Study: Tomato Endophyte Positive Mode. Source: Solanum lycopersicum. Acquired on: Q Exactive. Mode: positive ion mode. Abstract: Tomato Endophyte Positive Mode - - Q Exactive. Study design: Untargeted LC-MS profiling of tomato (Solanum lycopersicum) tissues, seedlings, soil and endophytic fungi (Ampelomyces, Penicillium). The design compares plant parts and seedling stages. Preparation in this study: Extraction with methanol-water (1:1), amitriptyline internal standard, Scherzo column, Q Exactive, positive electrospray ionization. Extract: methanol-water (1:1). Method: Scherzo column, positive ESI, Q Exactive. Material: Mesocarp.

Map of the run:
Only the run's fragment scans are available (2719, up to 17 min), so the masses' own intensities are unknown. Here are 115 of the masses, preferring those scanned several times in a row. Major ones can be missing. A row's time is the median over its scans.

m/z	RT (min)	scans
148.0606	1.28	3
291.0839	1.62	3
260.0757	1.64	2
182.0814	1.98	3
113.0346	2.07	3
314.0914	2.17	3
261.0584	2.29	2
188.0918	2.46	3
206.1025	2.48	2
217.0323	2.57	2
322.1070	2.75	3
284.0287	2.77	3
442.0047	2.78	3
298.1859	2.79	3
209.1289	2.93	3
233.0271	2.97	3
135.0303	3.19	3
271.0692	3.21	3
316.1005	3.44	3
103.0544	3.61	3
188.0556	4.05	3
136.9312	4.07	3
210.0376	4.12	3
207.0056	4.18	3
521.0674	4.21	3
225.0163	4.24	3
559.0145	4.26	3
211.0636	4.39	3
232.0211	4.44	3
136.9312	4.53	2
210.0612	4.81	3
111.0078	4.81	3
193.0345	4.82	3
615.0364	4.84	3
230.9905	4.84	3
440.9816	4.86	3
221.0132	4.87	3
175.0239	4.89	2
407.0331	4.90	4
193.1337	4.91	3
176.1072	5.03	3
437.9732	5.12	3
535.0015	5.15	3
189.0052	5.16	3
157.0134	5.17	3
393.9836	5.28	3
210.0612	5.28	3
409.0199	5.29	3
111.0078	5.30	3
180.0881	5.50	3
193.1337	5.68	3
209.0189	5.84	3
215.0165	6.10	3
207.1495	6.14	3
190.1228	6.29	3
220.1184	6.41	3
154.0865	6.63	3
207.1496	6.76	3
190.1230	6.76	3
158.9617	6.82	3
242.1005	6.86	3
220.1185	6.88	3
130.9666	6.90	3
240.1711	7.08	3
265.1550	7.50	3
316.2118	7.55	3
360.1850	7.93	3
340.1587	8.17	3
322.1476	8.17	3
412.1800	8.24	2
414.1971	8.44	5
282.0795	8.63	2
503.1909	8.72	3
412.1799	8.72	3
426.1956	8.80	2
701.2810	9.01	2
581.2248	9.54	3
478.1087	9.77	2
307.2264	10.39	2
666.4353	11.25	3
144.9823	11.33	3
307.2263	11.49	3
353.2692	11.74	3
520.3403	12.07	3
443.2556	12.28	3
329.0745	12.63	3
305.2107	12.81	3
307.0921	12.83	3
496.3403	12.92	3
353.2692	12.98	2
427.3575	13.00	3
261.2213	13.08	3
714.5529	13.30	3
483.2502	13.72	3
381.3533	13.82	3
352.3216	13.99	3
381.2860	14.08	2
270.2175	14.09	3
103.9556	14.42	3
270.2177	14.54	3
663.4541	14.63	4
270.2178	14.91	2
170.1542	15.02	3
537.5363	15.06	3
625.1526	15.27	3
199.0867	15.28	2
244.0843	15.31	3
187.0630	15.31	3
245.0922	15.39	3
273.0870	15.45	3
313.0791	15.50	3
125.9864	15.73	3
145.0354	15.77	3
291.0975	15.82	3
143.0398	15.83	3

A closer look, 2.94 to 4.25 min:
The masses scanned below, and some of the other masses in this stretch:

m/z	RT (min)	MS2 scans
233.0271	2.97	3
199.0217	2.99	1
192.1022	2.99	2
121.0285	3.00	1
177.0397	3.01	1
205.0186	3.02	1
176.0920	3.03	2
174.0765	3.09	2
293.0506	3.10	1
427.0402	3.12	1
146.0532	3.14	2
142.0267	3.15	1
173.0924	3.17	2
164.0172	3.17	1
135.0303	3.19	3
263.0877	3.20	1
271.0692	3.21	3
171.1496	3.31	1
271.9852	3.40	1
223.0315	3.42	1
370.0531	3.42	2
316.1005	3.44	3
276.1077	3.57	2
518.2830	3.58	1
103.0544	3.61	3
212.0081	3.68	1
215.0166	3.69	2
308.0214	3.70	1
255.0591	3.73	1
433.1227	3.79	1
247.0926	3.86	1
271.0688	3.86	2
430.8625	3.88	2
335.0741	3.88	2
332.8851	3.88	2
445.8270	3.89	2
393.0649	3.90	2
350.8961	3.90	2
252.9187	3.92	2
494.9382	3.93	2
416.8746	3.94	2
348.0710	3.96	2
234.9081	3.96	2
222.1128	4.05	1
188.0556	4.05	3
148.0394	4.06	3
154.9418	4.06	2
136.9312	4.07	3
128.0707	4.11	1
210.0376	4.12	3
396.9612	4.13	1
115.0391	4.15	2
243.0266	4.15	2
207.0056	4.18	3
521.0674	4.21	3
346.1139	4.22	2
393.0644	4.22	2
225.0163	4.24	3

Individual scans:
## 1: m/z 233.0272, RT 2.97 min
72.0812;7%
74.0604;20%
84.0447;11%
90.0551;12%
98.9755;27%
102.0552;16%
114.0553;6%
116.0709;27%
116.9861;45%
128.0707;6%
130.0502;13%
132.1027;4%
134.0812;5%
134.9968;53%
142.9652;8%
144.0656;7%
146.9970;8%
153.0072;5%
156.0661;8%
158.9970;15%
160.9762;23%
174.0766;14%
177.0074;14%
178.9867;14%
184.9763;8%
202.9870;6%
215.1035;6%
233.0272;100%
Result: Ion formula probably C6H10NaO8+. A better scan would help confirm this. Much of the strong signal is not assigned to this ion.

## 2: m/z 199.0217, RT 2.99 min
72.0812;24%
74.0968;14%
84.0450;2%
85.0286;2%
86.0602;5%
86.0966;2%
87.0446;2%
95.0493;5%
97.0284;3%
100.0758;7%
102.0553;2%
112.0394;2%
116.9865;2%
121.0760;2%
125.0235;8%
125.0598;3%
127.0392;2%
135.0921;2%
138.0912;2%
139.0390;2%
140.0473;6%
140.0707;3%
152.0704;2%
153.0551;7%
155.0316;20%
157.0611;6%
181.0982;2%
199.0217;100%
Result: Composition C6H8NaO6+; not identified further.

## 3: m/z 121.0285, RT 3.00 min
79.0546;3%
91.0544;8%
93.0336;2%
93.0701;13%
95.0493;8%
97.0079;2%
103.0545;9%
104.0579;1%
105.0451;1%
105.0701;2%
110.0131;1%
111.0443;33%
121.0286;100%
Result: Composition C7H5O2+; not identified further.

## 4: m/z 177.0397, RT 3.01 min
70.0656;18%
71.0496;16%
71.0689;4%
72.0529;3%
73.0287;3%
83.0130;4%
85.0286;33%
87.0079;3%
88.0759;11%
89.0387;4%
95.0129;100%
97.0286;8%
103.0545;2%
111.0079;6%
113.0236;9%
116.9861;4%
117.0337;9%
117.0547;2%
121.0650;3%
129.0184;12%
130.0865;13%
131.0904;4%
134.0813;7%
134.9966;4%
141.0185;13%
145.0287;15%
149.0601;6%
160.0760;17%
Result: Mass differences fit 2 H2O to 141.0185. Low-mass fragments fit 113.0236 C5H5O3+, 111.0079 C5H3O3+, 85.0286 C4H5O2+, 71.0496 C4H7O+. Formula: undetermined. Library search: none.

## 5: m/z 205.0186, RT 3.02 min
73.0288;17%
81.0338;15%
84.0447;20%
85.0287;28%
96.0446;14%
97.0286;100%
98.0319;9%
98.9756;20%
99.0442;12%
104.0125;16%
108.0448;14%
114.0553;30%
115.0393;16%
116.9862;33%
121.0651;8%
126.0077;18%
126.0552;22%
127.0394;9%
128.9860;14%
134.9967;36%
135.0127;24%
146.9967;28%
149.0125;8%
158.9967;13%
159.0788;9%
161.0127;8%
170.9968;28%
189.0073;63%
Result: Low-mass fragments fit 127.0394 C6H7O3+, 115.0393 C5H7O3+, 97.0286 C5H5O2+, 85.0287 C4H5O2+, 81.0338 C5H5O+, 73.0288 C3H5O2+. Formula: undetermined. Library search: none.

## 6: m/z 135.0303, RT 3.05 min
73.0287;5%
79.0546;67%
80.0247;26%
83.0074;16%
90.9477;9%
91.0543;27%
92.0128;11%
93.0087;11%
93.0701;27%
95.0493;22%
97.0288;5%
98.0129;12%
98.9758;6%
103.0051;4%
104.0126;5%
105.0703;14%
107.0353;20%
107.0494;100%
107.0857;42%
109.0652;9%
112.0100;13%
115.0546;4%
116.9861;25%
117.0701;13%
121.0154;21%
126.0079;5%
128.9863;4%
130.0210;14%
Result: Composition C5H3N4O+; not identified further. This ion alone may not settle the call. Much of the strong signal is not assigned to this ion.

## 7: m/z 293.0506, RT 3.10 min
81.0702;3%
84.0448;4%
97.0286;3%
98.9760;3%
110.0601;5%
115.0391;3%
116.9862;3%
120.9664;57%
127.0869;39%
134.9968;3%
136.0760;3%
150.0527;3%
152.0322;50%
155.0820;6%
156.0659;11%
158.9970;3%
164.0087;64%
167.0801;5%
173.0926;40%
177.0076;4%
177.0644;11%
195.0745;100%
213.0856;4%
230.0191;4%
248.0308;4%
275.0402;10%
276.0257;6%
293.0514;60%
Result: Ion C7H15N2NaO7P+, likely [M+Na]+ of C7H15N2O7P; structure open. Class: Carboxylic acids and derivatives. This ion alone may not settle the call.
Peaks: 293.0514: C7H15N2NaO7P+ (precursor); 276.0257: C7H12NNaO7P+ (NH3 lost); 275.0402: C7H13N2NaO6P+ (H2O lost); 195.0745: C7H12N2NaO3+ (H3PO4 lost); 167.0801: C6H12N2NaO2+ (CH3O5P lost); 164.0087: C2H8NNaO4P+ (C5H7NO3 lost); 156.0659: C7H10NO3+; 155.0820: C7H11N2O2+; 152.0322: C5H7NNaO3+ (C2H8NO4P lost); 127.0869: C6H11N2O+ (CH4NaO6P lost); 110.0601: C6H8NO+

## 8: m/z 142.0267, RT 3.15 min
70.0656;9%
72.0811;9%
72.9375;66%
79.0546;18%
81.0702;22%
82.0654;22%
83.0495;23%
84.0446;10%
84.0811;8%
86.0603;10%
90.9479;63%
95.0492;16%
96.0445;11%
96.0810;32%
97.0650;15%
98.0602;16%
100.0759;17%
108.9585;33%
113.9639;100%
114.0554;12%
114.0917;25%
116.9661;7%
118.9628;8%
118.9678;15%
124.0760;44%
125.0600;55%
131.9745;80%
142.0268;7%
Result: Formula: undetermined. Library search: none.

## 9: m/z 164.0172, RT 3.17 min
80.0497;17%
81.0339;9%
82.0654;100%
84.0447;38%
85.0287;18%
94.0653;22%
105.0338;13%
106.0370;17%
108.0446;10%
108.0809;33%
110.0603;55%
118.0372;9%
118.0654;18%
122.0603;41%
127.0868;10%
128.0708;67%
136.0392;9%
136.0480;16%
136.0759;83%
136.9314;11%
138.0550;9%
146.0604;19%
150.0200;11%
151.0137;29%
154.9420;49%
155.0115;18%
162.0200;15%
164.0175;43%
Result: Formula: undetermined. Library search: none.

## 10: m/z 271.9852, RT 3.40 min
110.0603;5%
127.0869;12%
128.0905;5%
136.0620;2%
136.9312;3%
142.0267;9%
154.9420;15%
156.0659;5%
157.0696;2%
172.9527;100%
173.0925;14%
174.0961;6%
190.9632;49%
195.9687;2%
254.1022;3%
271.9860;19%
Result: Reads as inorganic or metal-containing ion.

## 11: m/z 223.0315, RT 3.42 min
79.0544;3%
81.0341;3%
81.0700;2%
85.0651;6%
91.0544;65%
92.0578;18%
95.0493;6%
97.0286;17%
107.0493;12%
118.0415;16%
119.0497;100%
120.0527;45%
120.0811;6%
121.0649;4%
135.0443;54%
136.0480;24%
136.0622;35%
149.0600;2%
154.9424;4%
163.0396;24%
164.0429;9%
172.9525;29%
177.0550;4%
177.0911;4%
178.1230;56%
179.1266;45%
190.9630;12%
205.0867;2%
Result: Formula: undetermined. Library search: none.

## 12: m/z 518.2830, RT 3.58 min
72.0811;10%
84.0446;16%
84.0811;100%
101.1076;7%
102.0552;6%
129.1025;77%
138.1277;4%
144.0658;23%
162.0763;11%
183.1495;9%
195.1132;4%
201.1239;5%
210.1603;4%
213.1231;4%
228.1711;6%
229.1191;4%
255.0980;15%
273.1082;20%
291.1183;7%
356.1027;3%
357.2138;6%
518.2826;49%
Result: Ion formula probably C22H40N5O9+.
Peaks: 518.2826: C22H40N5O9+ (precursor); 291.1183: C11H19N2O7+; 273.1082: C11H17N2O6+; 255.0980: C11H15N2O5+; 228.1711: C11H22N3O2+; 213.1231: C10H17N2O3+; 210.1603: C11H20N3O+; 201.1239: C9H17N2O3+; 183.1495: C10H19N2O+; 162.0763: C6H12NO4+; 144.0658: C6H10NO3+; 138.1277: C9H16N+; 129.1025: C6H13N2O+; 102.0552: C4H8NO2+; 101.1076: C5H13N2+; 84.0811: C5H10N+; 84.0446: C4H6NO+; 72.0811: C4H10N+

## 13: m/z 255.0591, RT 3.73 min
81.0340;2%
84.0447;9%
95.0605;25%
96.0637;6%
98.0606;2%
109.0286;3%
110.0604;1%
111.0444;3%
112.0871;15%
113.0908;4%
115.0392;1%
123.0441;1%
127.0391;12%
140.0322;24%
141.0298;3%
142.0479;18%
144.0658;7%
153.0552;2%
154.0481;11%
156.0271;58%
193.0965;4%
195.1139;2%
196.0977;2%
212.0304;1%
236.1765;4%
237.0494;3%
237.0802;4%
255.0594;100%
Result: Ion C8H12N2NaO6+, likely [M+Na]+ of C8H12N2O6; structure open. A better scan would help confirm this.
Ranked candidates for C8H12N2O6 [M+Na]+: 2-[(2-acetamidoacetyl)amino]butanedioic acid, CC(=O)NCC(=O)NC(CC(=O)O)C(=O)O (0.31); 2-(2-formamidopropanoylamino)butanedioic acid, CC(NC=O)C(=O)NC(CC(=O)O)C(=O)O (0.03); other (0.66)
Peaks: 255.0594: C8H12N2NaO6+ (precursor); 237.0494: C8H10N2NaO5+ (H2O lost); 156.0271: C4H7NNaO4+ (C4H5NO2 lost); 154.0481: C5H9NNaO3+ (C3H3NO3 lost); 144.0658: C6H10NO3+ (C2H2NNaO3 lost); 142.0479: C4H9NNaO3+ (C4H3NO3 lost); 141.0298: C5H5N2O3+ (C3H7NaO3 lost); 140.0322: C4H7NNaO3+ (C4H5NO3 lost); 127.0391: C6H7O3+ (C2H5N2NaO3 lost); 111.0444: C6H7O2+ (C2H5N2NaO4 lost); 109.0286: C6H5O2+ (C2H7N2NaO4 lost); 95.0605: C5H7N2+ (C3H5NaO6 lost); 84.0447: C4H6NO+ (C4H6NNaO5 lost)

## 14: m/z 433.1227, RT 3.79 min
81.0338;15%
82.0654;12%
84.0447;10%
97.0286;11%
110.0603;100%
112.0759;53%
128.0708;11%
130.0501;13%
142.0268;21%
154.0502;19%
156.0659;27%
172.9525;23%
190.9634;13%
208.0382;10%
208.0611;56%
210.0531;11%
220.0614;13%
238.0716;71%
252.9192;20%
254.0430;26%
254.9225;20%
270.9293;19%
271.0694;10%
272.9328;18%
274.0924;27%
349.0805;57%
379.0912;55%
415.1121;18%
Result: Mass differences fit H2O to 415.1121, 3 H2O to 379.0912, C6H10O5 to 271.0694. Candidate ion formulas, none certain: C13H26N2O12P+, score 0.66; C20H21N2O9+, score 0.16. If C13H26N2O12P+: peaks explained: 415.1121 C13H24N2O11P+, 379.0912 C13H20N2O9P+, 349.0805 C12H18N2O8P+, 274.0924 C11H16NO7+, 271.0694 C7H16N2O7P+, 254.0430 C7H13NO7P+, 238.0716 C11H12NO5+, 220.0614 C11H10NO4+, 210.0531 C6H13NO5P+, 208.0611 C10H10NO4+, 208.0382 C6H11NO5P+, 156.0659 C7H10NO3+, 154.0502 C7H8NO3+, 142.0268 C2H9NO4P+, 130.0501 C5H8NO3+, 128.0708 C6H10NO2+, 112.0759 C6H10NO+, 110.0603 C6H8NO+, 97.0286 C5H5O2+, 84.0447 C4H6NO+, 82.0654 C5H8N+, 81.0338 C5H5O+. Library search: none.

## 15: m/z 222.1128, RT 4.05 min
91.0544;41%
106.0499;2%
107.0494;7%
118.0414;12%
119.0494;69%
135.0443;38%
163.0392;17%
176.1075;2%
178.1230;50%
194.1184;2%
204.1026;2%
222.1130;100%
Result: Composition C12H16NO3+; not identified further.
Peaks: 222.1130: C12H16NO3+ (precursor); 178.1230: C11H16NO+ (CO2 lost); 163.0392: C9H7O3+ (C3H9N lost); 135.0443: C8H7O2+ (C4H9NO lost); 119.0494: C8H7O+ (C4H9NO2 lost); 118.0414: C8H6O+•; 107.0494: C7H7O+ (C5H9NO2 lost); 91.0544: C7H7+ (C5H9NO3 lost)

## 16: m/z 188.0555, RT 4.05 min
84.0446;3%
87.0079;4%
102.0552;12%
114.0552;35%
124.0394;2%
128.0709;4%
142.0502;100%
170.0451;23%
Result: Composition C7H10NO5+; not identified further. Class: Carboxylic acids and derivatives.
Ranked candidates for C7H9NO5 [M+H]+: Macpca, O=C(O)CC(=O)NC1(C(=O)O)CC1 (0.22); other (0.78)
Peaks: 170.0451: C7H8NO4+ (H2O lost); 142.0502: C6H8NO3+ (CH2O2 lost); 114.0552: C5H8NO2+ (C2H2O3 lost); 102.0552: C4H8NO2+ (C3H2O3 lost)

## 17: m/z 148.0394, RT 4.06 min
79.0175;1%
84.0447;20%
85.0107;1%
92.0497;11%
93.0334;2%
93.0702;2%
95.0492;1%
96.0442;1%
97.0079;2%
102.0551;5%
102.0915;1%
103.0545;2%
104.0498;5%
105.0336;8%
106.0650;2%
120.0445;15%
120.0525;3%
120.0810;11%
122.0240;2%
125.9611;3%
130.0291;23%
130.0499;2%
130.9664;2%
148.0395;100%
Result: Composition C8H6NO2+; not identified further.
Peaks: 148.0395: C8H6NO2+ (precursor); 122.0240: C6H4NO2+ (C2H2 lost); 120.0445: C7H6NO+ (CO lost); 105.0336: C7H5O+ (HNCO lost); 104.0498: C7H6N+ (CO2 lost); 93.0334: C6H5O+ (C2HNO lost); 92.0497: C6H6N+ (C2O2 lost); 79.0175: C5H3O+ (C3H3NO lost)

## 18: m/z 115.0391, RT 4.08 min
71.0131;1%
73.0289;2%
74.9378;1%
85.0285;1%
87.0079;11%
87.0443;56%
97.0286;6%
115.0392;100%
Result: Composition C5H7O3+; not identified further.
Peaks: 115.0392: C5H7O3+ (precursor); 97.0286: C5H5O2+ (H2O lost); 87.0443: C4H7O2+ (CO lost); 87.0079: C3H3O3+ (C2H4 lost)

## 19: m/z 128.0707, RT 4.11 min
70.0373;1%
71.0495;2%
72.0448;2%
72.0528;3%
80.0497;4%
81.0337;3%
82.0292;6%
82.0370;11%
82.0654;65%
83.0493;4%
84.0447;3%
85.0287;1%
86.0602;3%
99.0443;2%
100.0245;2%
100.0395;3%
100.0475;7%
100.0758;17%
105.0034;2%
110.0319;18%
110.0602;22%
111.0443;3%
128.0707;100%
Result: Composition C6H10NO2+; not identified further.
Peaks: 128.0707: C6H10NO2+ (precursor); 111.0443: C6H7O2+ (NH3 lost); 110.0602: C6H8NO+ (H2O lost); 100.0758: C5H10NO+ (CO lost); 100.0395: C4H6NO2+ (C2H4 lost); 86.0602: C4H8NO+ (C2H2O lost); 84.0447: C4H6NO+ (C2H4O lost); 83.0493: C5H7O+ (CH3NO lost); 82.0654: C5H8N+ (CH2O2 lost); 82.0292: C4H4NO+ (C2H6O lost); 81.0337: C5H5O+ (CH5NO lost); 80.0497: C5H6N+ (CH4O2 lost)

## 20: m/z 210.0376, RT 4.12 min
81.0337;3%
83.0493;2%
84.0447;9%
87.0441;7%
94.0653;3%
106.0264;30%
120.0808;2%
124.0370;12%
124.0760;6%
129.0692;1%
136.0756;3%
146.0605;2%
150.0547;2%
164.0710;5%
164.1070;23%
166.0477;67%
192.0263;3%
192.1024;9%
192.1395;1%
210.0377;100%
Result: Ion C7H9NNaO5+, likely [M+Na]+ of C7H9NO5; structure open.
Peaks: 210.0377: C7H9NNaO5+ (precursor); 166.0477: C6H9NNaO3+ (CO2 lost); 124.0370: C4H7NNaO2+ (C3H2O3 lost); 106.0264: C4H5NNaO+ (C3H4O4 lost); 87.0441: C4H7O2+ (C3H2NNaO3 lost); 84.0447: C4H6NO+ (C3H3NaO4 lost); 81.0337: C5H5O+ (C2H4NNaO4 lost)

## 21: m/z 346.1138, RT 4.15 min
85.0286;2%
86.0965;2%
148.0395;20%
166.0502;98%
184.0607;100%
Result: Composition C14H20NO9+; not identified further.
Peaks: 184.0607: C8H10NO4+ (C6H10O5 lost); 166.0502: C8H8NO3+ (C6H12O6 lost); 148.0395: C8H6NO2+ (C6H14O7 lost)

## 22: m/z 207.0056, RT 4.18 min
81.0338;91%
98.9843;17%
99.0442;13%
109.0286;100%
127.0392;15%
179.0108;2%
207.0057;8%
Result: Composition C6H8O6P+; not identified further.
Peaks: 207.0057: C6H8O6P+ (precursor); 127.0392: C6H7O3+ (HPO3 lost); 109.0286: C6H5O2+ (H3PO4 lost); 99.0442: C5H7O2+ (CHO4P lost); 98.9843: H4O4P+ (C6H4O2 lost); 81.0338: C5H5O+ (CH3O5P lost)

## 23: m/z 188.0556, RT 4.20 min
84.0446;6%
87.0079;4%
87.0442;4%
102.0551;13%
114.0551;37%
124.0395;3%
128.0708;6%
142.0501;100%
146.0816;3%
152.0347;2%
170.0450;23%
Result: Elutes with scan 20, and the two masses fit one molecule, C7H9NO5, as [M+Na]+ there and [M+H]+ here. The ion is then C7H10NO5+.
Ranked candidates for C7H9NO5 [M+H]+: Macpca, O=C(O)CC(=O)NC1(C(=O)O)CC1 (0.22); other (0.78)
Peaks: 170.0450: C7H8NO4+ (H2O lost); 142.0501: C6H8NO3+ (CH2O2 lost); 114.0551: C5H8NO2+ (C2H2O3 lost); 102.0551: C4H8NO2+ (C3H2O3 lost); 87.0079: C3H3O3+ (C4H7NO2 lost); 84.0446: C4H6NO+ (C3H4O4 lost)

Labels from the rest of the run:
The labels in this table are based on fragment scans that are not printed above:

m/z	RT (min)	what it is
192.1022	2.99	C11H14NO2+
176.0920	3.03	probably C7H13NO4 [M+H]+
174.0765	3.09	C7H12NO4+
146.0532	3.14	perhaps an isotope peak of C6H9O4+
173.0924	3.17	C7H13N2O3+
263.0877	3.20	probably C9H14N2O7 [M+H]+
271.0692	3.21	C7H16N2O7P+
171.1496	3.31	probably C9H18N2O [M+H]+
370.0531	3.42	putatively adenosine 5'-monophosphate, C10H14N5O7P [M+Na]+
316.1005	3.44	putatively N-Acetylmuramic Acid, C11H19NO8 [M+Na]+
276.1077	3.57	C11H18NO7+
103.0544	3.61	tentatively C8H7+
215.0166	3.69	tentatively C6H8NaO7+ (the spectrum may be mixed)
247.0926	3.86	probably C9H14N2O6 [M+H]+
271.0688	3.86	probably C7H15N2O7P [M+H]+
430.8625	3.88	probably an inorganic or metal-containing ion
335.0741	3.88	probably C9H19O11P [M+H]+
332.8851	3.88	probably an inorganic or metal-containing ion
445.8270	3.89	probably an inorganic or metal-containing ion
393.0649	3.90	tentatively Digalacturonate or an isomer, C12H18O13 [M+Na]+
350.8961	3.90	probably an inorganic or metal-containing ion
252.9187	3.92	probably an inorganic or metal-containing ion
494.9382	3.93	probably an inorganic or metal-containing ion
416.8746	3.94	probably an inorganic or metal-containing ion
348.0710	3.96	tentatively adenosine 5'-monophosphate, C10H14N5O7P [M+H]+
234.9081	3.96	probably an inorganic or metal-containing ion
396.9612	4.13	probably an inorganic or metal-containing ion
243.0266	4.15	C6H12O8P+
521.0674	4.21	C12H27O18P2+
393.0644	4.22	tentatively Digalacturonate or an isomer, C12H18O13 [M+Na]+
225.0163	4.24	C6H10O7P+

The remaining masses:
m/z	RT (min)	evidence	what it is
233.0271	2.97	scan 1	tentatively C6H10NaO8+ (the spectrum may be mixed)
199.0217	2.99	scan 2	probably C6H8NaO6+
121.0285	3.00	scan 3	probably C7H5O2+
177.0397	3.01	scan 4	unknown
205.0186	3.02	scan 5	unknown
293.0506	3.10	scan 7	probably C7H15N2O7P [M+Na]+
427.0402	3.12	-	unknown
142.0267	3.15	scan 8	unknown
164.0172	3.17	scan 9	unknown
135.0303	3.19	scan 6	probably C5H3N4O+ (the spectrum may be mixed)
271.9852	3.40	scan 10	probably an inorganic or metal-containing ion
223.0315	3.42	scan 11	unknown
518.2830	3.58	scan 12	tentatively C22H40N5O9+
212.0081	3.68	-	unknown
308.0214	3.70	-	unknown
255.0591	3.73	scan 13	probably C8H12N2O6 [M+Na]+
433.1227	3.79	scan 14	unknown
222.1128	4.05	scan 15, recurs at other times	C12H16NO3+ (perhaps background, or a peak's tail)
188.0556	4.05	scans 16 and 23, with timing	probably [M+H]+ of the molecule that gives 210.0376 (C7H9NO5)
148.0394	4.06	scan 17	C8H6NO2+
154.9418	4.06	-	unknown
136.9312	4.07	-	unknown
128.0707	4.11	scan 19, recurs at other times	C6H10NO2+ (perhaps background, or a peak's tail)
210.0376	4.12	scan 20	probably C7H9NO5 [M+Na]+
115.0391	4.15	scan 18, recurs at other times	C5H7O3+ (perhaps background, or a peak's tail)
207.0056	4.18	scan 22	C6H8O6P+
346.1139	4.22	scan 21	C14H20NO9+

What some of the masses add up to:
- At 4.12 min, 2 masses probably come from one molecule, C7H9NO5: 210.0376 [M+Na]+ and 188.0556 [M+H]+.